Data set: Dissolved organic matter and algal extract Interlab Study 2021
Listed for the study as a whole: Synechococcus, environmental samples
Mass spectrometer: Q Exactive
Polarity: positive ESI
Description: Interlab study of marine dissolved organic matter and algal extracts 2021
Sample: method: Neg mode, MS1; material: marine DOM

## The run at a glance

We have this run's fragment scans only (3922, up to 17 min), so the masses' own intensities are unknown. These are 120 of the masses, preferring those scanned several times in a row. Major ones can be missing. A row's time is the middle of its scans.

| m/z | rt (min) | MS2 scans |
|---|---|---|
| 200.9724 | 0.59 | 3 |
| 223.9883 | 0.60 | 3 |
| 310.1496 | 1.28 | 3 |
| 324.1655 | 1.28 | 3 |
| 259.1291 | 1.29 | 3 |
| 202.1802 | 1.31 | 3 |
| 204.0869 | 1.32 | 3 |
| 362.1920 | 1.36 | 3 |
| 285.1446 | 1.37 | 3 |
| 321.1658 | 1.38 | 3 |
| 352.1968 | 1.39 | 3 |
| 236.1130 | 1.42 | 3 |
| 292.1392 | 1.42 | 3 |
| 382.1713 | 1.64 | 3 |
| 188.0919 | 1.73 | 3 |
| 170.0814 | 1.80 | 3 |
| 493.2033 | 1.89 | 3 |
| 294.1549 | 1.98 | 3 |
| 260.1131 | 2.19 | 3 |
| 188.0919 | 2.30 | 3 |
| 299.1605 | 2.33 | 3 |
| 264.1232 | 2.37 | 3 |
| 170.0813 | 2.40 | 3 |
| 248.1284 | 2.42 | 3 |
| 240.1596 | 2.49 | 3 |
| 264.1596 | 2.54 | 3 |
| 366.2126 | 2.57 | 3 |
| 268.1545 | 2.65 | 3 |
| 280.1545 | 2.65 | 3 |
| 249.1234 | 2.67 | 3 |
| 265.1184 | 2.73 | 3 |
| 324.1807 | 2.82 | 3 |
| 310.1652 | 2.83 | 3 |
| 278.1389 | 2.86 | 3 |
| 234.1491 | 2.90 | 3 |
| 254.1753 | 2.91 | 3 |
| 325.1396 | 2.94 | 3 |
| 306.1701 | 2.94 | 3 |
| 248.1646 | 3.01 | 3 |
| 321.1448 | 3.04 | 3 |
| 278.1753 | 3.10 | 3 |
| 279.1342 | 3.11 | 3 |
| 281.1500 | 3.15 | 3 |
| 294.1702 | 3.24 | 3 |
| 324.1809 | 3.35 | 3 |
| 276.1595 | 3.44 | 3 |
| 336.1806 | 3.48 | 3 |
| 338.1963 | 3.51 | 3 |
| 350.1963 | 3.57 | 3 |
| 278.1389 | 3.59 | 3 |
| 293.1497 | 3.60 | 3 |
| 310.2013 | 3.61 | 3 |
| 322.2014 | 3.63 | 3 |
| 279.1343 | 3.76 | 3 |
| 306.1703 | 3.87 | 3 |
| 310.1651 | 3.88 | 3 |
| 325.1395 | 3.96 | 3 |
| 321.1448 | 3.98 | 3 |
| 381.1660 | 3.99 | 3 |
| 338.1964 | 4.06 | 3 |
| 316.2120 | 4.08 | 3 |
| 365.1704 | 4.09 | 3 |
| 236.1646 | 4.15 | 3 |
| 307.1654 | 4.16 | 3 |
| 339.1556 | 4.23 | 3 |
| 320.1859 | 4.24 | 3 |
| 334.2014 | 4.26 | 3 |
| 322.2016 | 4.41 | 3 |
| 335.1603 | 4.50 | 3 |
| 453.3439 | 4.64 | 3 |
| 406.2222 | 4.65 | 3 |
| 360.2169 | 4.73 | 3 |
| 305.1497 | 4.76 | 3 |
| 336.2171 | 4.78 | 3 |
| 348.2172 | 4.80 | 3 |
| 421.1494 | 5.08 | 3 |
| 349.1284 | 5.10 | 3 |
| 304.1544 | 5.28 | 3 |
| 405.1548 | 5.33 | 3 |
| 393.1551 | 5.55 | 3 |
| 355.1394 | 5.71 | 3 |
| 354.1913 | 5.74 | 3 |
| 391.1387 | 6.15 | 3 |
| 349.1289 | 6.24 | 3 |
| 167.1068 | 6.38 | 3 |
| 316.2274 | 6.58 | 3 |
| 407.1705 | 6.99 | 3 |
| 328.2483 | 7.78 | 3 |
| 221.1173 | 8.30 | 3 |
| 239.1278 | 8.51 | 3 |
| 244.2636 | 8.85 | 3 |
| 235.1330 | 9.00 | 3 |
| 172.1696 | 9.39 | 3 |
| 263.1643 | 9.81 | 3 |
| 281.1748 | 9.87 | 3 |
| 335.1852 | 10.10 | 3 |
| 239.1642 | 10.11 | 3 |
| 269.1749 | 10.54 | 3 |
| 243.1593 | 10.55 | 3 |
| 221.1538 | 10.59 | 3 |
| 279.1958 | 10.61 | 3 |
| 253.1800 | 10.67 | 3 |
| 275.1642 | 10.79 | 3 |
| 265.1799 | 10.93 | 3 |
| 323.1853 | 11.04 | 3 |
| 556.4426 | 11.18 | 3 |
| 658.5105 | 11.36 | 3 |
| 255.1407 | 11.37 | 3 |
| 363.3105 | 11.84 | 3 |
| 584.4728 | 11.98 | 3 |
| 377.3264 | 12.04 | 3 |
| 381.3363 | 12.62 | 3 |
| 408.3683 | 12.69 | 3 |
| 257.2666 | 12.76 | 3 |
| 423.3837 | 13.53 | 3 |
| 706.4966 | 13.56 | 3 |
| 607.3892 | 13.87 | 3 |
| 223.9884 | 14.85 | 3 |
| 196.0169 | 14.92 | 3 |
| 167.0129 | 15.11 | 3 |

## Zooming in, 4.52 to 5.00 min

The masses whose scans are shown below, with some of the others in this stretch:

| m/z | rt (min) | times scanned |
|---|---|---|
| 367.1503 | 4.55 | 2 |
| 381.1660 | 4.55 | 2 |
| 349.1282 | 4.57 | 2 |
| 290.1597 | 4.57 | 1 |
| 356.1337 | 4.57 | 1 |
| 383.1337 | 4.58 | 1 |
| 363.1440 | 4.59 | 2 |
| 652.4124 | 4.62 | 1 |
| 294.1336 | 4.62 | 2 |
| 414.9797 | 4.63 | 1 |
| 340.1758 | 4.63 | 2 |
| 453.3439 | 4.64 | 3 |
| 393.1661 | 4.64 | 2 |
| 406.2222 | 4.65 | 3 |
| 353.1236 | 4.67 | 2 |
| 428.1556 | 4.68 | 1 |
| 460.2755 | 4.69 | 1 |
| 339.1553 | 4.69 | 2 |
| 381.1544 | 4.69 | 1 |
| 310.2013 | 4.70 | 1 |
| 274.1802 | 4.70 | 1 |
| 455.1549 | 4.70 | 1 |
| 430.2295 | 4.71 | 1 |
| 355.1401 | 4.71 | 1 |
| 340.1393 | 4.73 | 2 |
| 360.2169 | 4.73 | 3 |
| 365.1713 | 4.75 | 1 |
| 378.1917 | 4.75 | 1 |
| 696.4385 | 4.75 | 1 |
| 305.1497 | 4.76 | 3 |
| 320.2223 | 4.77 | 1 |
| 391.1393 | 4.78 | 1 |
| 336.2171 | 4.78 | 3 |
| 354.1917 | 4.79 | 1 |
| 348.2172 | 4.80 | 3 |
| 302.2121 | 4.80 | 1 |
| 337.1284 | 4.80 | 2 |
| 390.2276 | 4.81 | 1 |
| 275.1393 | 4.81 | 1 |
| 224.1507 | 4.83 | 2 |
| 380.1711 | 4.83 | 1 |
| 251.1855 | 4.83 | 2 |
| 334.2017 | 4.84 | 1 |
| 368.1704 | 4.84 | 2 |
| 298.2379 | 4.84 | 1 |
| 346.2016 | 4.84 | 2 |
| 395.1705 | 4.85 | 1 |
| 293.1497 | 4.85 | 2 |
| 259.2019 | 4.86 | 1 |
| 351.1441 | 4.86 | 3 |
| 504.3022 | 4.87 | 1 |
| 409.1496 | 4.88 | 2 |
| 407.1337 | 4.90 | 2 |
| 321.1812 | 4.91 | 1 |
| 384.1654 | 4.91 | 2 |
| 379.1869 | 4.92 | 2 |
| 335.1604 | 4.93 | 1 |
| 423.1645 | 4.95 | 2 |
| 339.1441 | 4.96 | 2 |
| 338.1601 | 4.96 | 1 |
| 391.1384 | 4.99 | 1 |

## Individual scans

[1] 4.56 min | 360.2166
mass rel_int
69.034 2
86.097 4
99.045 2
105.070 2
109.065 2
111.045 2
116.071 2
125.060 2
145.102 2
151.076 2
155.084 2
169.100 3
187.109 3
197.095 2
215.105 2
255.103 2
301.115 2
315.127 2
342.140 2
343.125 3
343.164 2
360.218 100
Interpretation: Ion formula probably C21H30NO4+. This scan alone may not settle the call.
Peak formulas, by exact mass:
- 69.034 C4H5O+
- 86.097 C5H12N+
- 99.045 C5H7O2+
- 105.070 C8H9+
- 109.065 C7H9O+
- 111.045 C6H7O2+
- 116.071 C5H10NO2+
- 125.060 C7H9O2+
- 145.102 C11H13+
- 151.076 C9H11O2+
- 360.218 C21H30NO4+ (precursor)

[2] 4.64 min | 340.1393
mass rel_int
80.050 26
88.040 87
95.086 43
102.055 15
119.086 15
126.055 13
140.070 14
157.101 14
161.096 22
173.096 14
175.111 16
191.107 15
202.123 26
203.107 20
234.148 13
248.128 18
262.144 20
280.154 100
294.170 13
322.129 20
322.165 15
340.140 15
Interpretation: Ion formula C16H22NO7+; adduct and structure open.
Peak formulas, by exact mass:
- 80.050 C5H6N+
- 88.040 C3H6NO2+
- 95.086 C7H11+
- 102.055 C4H8NO2+
- 119.086 C9H11+
- 126.055 C6H8NO2+
- 140.070 C7H10NO2+
- 157.101 C12H13+
- 161.096 C11H13O+
- 173.096 C12H13O+
- 175.111 C12H15O+
- 191.107 C12H15O2+
- 202.123 C13H16NO+
- 203.107 C13H15O2+
- 248.128 C14H18NO3+
- 262.144 C15H20NO3+
- 322.129 C16H20NO6+
- 340.140 C16H22NO7+ (precursor)

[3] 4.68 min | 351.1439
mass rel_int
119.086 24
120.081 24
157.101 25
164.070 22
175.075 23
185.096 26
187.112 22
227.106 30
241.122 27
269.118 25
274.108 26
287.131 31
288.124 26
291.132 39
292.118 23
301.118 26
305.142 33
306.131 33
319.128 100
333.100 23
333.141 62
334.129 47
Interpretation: By mass alone: 120.081 C8H10N+, 119.086 C9H11+. No formula scored well. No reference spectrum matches.

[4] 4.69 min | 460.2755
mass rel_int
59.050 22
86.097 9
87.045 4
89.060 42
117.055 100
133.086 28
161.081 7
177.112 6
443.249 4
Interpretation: [M+NH4]+ of C19H38O11, probably COC(=O)COCCOCCOCCOCCOCCOCCOCCOCCO. Likely class: Carboxylic acids and derivatives.
Peak formulas, by exact mass:
- 59.050 C3H7O+
- 87.045 C4H7O2+
- 89.060 C4H9O2+ (*CCOCCO)
- 117.055 C5H9O3+
- 161.081 C7H13O4+
- 177.112 C8H17O4+ (*CCOCCOCCOCCO)
- 443.249 C19H39O11+
Candidates for C19H38O11 [M+NH4]+, with the chance of each:
- COC(=O)COCCOCCOCCOCCOCCOCCOCCOCCO: 70%
- O=C(O)CCOCCOCCOCCOCCOCCOCCOCCOCCO: 5%
- not listed: 25%

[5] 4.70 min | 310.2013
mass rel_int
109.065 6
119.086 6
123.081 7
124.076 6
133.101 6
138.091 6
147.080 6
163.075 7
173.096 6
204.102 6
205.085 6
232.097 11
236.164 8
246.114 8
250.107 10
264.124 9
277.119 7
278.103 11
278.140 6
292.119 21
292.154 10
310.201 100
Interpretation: C17H28NO4+; most likely C17H27NO4 as [M+H]+. No structure assigned.

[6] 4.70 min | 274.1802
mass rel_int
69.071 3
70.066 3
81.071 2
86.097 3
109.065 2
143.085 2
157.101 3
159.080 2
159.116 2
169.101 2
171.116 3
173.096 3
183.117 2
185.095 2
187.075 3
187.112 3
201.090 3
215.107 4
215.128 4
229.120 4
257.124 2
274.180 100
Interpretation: Ion formula probably C17H24NO2+.
Peak formulas, by exact mass:
- 69.071 C5H9+
- 70.066 C4H8N+
- 81.071 C6H9+
- 86.097 C5H12N+
- 109.065 C7H9O+
- 143.085 C11H11+
- 157.101 C12H13+
- 159.080 C11H11O+
- 159.116 C12H15+
- 169.101 C13H13+
- 171.116 C13H15+
- 173.096 C12H13O+
- 183.117 C14H15+
- 187.112 C13H15O+
- 215.107 C14H15O2+
- 274.180 C17H24NO2+ (precursor)

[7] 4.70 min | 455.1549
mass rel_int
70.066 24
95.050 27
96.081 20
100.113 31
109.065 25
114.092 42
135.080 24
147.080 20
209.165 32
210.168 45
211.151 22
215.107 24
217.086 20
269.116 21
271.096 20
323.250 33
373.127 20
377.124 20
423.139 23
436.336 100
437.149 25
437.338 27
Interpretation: By mass alone: 114.092 C6H12NO+, 109.065 C7H9O+, 100.113 C6H14N+, 96.081 C6H10N+, 95.050 C6H7O+, 70.066 C4H8N+. No formula scored well. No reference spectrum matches.

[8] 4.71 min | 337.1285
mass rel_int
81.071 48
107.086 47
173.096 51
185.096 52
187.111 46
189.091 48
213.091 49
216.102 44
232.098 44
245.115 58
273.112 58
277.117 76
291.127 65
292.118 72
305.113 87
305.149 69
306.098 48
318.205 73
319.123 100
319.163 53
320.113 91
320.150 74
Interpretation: Ion formula probably C17H21O7+.

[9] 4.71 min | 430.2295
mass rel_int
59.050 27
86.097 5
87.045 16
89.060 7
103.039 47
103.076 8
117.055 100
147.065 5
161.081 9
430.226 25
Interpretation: Tentatively COC(=O)COCCOCCOCCOCCOCCOCCOCC(=O)O (C17H32O11, [M+NH4]+).
Peak formulas, by exact mass:
- 59.050 C3H7O+
- 87.045 C4H7O2+
- 89.060 C4H9O2+
- 103.039 C4H7O3+
- 103.076 C5H11O2+
- 117.055 C5H9O3+
- 147.065 C6H11O4+
- 161.081 C7H13O4+
- 430.226 C17H36NO11+ (precursor)
Candidates for C17H32O11 [M+NH4]+, with the chance of each:
- COC(=O)COCCOCCOCCOCCOCCOCCOCC(=O)O: 53%
- not listed: 47%

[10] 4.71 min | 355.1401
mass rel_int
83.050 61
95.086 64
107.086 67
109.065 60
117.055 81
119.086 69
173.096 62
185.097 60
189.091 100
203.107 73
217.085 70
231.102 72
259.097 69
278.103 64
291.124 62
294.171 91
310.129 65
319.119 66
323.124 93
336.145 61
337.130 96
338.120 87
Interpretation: C17H23O8+; most likely C17H22O8 as [M+H]+. No structure assigned.
Peak formulas, by exact mass:
- 83.050 C5H7O+
- 95.086 C7H11+
- 107.086 C8H11+
- 109.065 C7H9O+
- 117.055 C5H9O3+
- 119.086 C9H11+
- 173.096 C12H13O+
- 185.097 C13H13O+
- 189.091 C12H13O2+
- 203.107 C13H15O2+
- 231.102 C14H15O3+
- 259.097 C15H15O4+
- 291.124 C16H19O5+
- 319.119 C17H19O6+
- 337.130 C17H21O7+

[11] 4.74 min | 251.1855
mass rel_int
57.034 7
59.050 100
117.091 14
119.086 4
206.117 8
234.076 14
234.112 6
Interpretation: C12H27O5+; most likely C12H26O5 as [M+H]+. No structure assigned. Likely class: Organooxygen compounds. This scan alone may not settle the call.
Peak formulas, by exact mass:
- 57.034 C3H5O+
- 59.050 C3H7O+
- 117.091 C6H13O2+
- 119.086 C9H11+
Candidates for C12H26O5 [M+H]+, with the chance of each:
- Tetrapropylene glycol, CC(O)COC(C)COC(C)COC(C)CO: 48%
- CC(O)COCC(C)OC(C)COCC(C)O: 6%
- 1-[2-[2-(2-hydroxypropoxy)propoxy]propoxy]propan-2-ol, CC(O)COCC(C)OCC(C)OCC(C)O: 5%
- 3-[3-[3-(3-hydroxypropoxy)propoxy]propoxy]propan-1-ol, OCCCOCCCOCCCOCCCO: 3%
- not listed: 38%

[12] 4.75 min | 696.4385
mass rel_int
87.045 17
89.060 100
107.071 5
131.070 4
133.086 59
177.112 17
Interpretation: [M+NH4]+ of C30H62O16, probably HO-PEG15-OH, OCCOCCOCCOCCOCCOCCOCCOCCOCCOCCOCCOCCOCCOCCOCCO. Likely class: Organooxygen compounds.
Peak formulas, by exact mass:
- 87.045 C4H7O2+
- 89.060 C4H9O2+ (*CCOCCO)
- 107.071 C4H11O3+ (*OCCOCCO)
- 131.070 C6H11O3+
- 177.112 C8H17O4+ (*CCOCCOCCOCCO)
Candidates for C30H62O16 [M+NH4]+, with the chance of each:
- HO-PEG15-OH, OCCOCCOCCOCCOCCOCCOCCOCCOCCOCCOCCOCCOCCOCCOCCO: 87%
- not listed: 13%

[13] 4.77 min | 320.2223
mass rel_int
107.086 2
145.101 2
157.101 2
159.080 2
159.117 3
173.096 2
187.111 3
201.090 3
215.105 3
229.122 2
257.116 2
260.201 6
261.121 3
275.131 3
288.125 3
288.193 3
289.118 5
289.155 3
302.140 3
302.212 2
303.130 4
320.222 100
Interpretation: Ion formula probably C19H30NO3+.

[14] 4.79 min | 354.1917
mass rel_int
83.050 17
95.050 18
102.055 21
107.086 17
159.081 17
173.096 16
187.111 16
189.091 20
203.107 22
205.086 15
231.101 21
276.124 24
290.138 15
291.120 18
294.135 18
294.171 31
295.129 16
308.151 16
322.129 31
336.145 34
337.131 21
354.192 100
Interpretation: Reads as calcium adduct ion (CaC12H32N3O6+).

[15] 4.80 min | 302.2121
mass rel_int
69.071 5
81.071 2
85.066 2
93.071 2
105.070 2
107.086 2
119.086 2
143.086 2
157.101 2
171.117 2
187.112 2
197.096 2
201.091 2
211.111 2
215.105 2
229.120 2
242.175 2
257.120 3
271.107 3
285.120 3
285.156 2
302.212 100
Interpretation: Ion formula probably C19H28NO2+. Another ion of the same compound would help confirm this.
Peak formulas, by exact mass:
- 69.071 C5H9+
- 81.071 C6H9+
- 85.066 C5H9O+
- 93.071 C7H9+
- 105.070 C8H9+
- 107.086 C8H11+
- 119.086 C9H11+
- 143.086 C11H11+
- 157.101 C12H13+
- 171.117 C13H15+
- 187.112 C13H15O+
- 201.091 C13H13O2+
- 302.212 C19H28NO2+ (precursor)

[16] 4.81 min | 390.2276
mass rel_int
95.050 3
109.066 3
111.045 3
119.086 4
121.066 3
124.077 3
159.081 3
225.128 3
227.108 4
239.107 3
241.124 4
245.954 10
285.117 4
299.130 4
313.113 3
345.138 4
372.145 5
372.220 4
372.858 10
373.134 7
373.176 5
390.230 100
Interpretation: Ion formula probably C22H32NO5+.
Peak formulas, by exact mass:
- 95.050 C6H7O+
- 109.066 C7H9O+
- 111.045 C6H7O2+
- 119.086 C9H11+
- 121.066 C8H9O+
- 159.081 C11H11O+
- 225.128 C16H17O+
- 227.108 C15H15O2+
- 241.124 C16H17O2+
- 372.220 C22H30NO4+
- 390.230 C22H32NO5+ (precursor)

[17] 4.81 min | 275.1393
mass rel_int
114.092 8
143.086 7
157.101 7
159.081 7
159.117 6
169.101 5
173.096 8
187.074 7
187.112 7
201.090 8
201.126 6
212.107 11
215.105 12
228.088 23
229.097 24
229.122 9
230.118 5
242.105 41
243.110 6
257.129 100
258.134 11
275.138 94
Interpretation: C15H19N2O3+; most likely C15H18N2O3 as [M+H]+. No structure assigned.
Peak formulas, by exact mass:
- 114.092 C6H12NO+
- 143.086 C11H11+
- 157.101 C12H13+
- 159.081 C11H11O+
- 159.117 C12H15+
- 169.101 C13H13+
- 173.096 C12H13O+
- 187.112 C13H15O+
- 229.097 C13H13N2O2+
- 230.118 C14H16NO2+
- 242.105 C14H14N2O2+•
- 257.129 C15H17N2O2+
- 275.138 C15H19N2O3+ (precursor)

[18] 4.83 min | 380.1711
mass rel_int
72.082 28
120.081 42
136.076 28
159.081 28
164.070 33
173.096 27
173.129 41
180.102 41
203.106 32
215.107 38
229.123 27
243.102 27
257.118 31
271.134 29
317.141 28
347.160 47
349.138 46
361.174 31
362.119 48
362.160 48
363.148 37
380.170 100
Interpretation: Ion formula probably C19H26NO7+.
Peak formulas, by exact mass:
- 159.081 C11H11O+
- 164.070 C9H10NO2+
- 173.096 C12H13O+
- 180.102 C10H14NO2+
- 215.107 C14H15O2+
- 229.123 C15H17O2+
- 243.102 C15H15O3+
- 257.118 C16H17O3+
- 271.134 C17H19O3+
- 317.141 C18H21O5+
- 362.160 C19H24NO6+
- 380.170 C19H26NO7+ (precursor)

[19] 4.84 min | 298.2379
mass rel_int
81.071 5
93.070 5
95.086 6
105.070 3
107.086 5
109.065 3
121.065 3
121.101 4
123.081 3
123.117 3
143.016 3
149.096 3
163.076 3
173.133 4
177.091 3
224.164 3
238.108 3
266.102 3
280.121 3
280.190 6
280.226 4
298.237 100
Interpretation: Ion formula probably C17H32NO3+.
Peak formulas, by exact mass:
- 81.071 C6H9+
- 93.070 C7H9+
- 95.086 C7H11+
- 105.070 C8H9+
- 107.086 C8H11+
- 109.065 C7H9O+
- 121.065 C8H9O+
- 123.117 C9H15+
- 149.096 C10H13O+
- 163.076 C10H11O2+
- 298.237 C17H32NO3+ (precursor)

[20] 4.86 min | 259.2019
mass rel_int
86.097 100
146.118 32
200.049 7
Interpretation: Tentatively Leu-leu-ome, COC(=O)C(CC(C)C)NC(=O)C(N)CC(C)C or a related isomer (C13H26N2O3, [M+H]+). Likely class: Carboxylic acids and derivatives.
Peak formulas, by exact mass:
- 86.097 C5H12N+
- 146.118 C7H16NO2+

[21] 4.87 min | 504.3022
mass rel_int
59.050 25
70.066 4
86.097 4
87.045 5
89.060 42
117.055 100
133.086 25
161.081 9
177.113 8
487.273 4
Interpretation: [M+NH4]+ of C21H42O12, probably COC(=O)COCCOCCOCCOCCOCCOCCOCCOCCOCCO. Likely class: Carboxylic acids and derivatives.
Peak formulas, by exact mass:
- 59.050 C3H7O+
- 87.045 C4H7O2+
- 89.060 C4H9O2+ (*CCOCCO)
- 117.055 C5H9O3+
- 161.081 C7H13O4+
- 177.113 C8H17O4+ (*CCOCCOCCOCCO)
Candidates for C21H42O12 [M+NH4]+, with the chance of each:
- COC(=O)COCCOCCOCCOCCOCCOCCOCCOCCOCCO: 75%
- not listed: 25%

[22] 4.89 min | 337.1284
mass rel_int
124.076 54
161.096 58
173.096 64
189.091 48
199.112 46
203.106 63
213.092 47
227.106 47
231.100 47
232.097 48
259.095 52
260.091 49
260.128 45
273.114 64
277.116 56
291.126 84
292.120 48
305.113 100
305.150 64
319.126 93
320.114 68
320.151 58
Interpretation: Ion formula probably C17H21O7+.

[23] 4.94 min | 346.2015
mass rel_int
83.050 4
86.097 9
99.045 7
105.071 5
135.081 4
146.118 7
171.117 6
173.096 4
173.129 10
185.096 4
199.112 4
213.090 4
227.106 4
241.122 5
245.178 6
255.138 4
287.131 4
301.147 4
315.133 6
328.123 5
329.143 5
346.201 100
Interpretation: Ion formula probably C20H28NO4+.
Peak formulas, by exact mass:
- 83.050 C5H7O+
- 86.097 C5H12N+
- 99.045 C5H7O2+
- 105.071 C8H9+
- 135.081 C9H11O+
- 146.118 C7H16NO2+
- 171.117 C13H15+
- 173.096 C12H13O+
- 185.096 C13H13O+
- 199.112 C14H15O+
- 245.178 C16H23NO+•
- 255.138 C17H19O2+
- 346.201 C20H28NO4+ (precursor)

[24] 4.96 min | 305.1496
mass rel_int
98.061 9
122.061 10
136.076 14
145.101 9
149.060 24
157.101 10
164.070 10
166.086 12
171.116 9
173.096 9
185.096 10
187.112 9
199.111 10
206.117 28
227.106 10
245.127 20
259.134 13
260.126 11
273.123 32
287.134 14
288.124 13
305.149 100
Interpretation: Mass differences fit NH3 to 288.124, CH4O to 273.123. By mass alone: 157.101 C12H13+, 145.101 C11H13+, 122.061 C7H8NO+, 98.061 C5H8NO+. No formula scored well. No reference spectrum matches.

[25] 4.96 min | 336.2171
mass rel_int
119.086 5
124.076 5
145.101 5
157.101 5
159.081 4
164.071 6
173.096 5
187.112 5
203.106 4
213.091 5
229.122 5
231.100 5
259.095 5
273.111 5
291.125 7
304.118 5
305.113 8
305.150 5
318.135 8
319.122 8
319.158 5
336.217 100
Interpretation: Ion formula probably C19H30NO4+.

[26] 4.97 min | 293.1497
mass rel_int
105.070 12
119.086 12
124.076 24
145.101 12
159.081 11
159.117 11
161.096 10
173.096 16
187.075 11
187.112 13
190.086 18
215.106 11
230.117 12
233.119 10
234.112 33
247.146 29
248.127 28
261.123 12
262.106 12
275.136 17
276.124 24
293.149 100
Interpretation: C15H21N2O4+; most likely C15H20N2O4 as [M+H]+. No structure assigned.
Peak formulas, by exact mass:
- 105.070 C8H9+
- 119.086 C9H11+
- 124.076 C7H10NO+
- 145.101 C11H13+
- 159.081 C11H11O+
- 159.117 C12H15+
- 161.096 C11H13O+
- 173.096 C12H13O+
- 187.075 C12H11O2+
- 187.112 C13H15O+
- 233.119 C14H17O3+
- 234.112 C13H16NO3+
- 276.124 C15H18NO4+
- 293.149 C15H21N2O4+ (precursor)
Candidates for C15H20N2O4 [M+H]+, with the chance of each:
- Bripiodionen, CC(C)C1OC(=C2C(=O)C(CC(N)=O)N=C2O)C=CC1C: 29%
- Epiderstatin, CC1CC(C)C(O)=NC1=CC(=O)CC1CC(=O)N=C(O)C1: 4%
- not listed: 67%

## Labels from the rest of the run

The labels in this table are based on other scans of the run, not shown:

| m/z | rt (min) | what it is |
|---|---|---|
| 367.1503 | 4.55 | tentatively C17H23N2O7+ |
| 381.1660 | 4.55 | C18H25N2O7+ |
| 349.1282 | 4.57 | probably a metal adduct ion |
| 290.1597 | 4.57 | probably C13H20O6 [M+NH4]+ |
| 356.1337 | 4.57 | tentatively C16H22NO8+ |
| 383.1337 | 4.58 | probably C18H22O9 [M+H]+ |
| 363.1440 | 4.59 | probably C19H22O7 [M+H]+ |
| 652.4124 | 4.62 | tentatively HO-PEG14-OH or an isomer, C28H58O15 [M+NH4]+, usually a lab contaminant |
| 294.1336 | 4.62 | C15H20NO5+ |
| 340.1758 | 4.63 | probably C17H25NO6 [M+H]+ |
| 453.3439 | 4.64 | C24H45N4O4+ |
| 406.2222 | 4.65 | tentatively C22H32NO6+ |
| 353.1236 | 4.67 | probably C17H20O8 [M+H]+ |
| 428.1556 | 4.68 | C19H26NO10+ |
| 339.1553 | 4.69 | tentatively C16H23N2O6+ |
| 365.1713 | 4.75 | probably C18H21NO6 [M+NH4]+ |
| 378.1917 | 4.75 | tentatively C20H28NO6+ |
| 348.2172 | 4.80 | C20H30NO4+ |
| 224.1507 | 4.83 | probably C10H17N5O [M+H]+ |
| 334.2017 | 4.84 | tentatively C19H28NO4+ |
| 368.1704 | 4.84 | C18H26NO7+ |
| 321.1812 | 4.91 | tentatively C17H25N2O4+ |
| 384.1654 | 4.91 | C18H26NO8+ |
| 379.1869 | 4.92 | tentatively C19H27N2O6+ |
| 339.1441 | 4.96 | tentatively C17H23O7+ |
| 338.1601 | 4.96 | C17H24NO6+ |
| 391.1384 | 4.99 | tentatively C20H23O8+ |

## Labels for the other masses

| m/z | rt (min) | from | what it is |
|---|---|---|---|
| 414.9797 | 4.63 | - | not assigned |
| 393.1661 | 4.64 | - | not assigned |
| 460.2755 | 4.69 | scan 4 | likely COC(=O)COCCOCCOCCOCCOCCOCCOCCOCCO, C19H38O11 [M+NH4]+, usually a lab contaminant |
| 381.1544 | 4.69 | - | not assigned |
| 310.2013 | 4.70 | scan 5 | probably C17H27NO4 [M+H]+ |
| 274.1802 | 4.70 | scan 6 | tentatively C17H24NO2+ |
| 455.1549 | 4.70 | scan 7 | not assigned |
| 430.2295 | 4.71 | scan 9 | tentatively COC(=O)COCCOCCOCCOCCOCCOCCOCC(=O)O, C17H32O11 [M+NH4]+, usually a lab contaminant |
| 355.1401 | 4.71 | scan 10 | probably C17H22O8 [M+H]+ |
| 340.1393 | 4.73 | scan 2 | C16H22NO7+ |
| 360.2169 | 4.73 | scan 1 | tentatively C21H30NO4+ |
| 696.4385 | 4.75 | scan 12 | likely HO-PEG15-OH, C30H62O16 [M+NH4]+, usually a lab contaminant |
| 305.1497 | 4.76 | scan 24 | not assigned |
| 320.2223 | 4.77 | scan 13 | tentatively C19H30NO3+ |
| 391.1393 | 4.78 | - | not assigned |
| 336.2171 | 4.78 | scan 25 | tentatively C19H30NO4+ |
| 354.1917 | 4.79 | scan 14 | probably a calcium adduct ion |
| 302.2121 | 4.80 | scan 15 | tentatively C19H28NO2+ |
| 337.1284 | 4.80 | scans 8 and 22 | tentatively C17H21O7+ |
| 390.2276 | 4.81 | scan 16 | tentatively C22H32NO5+ |
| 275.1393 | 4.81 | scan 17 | probably C15H18N2O3 [M+H]+ |
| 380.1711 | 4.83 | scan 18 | tentatively C19H26NO7+ |
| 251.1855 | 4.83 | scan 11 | probably C12H26O5 [M+H]+ |
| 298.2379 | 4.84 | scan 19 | tentatively C17H32NO3+ |
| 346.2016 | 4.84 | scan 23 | tentatively C20H28NO4+ |
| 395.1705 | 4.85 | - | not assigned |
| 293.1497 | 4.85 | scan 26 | probably C15H20N2O4 [M+H]+ |
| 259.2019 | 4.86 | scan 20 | tentatively Leu-leu-ome or an isomer, C13H26N2O3 [M+H]+ |
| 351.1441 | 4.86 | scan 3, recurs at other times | not assigned (perhaps background, or a peak's tail) |
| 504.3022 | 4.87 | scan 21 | likely COC(=O)COCCOCCOCCOCCOCCOCCOCCOCCOCCO, C21H42O12 [M+NH4]+, usually a lab contaminant |
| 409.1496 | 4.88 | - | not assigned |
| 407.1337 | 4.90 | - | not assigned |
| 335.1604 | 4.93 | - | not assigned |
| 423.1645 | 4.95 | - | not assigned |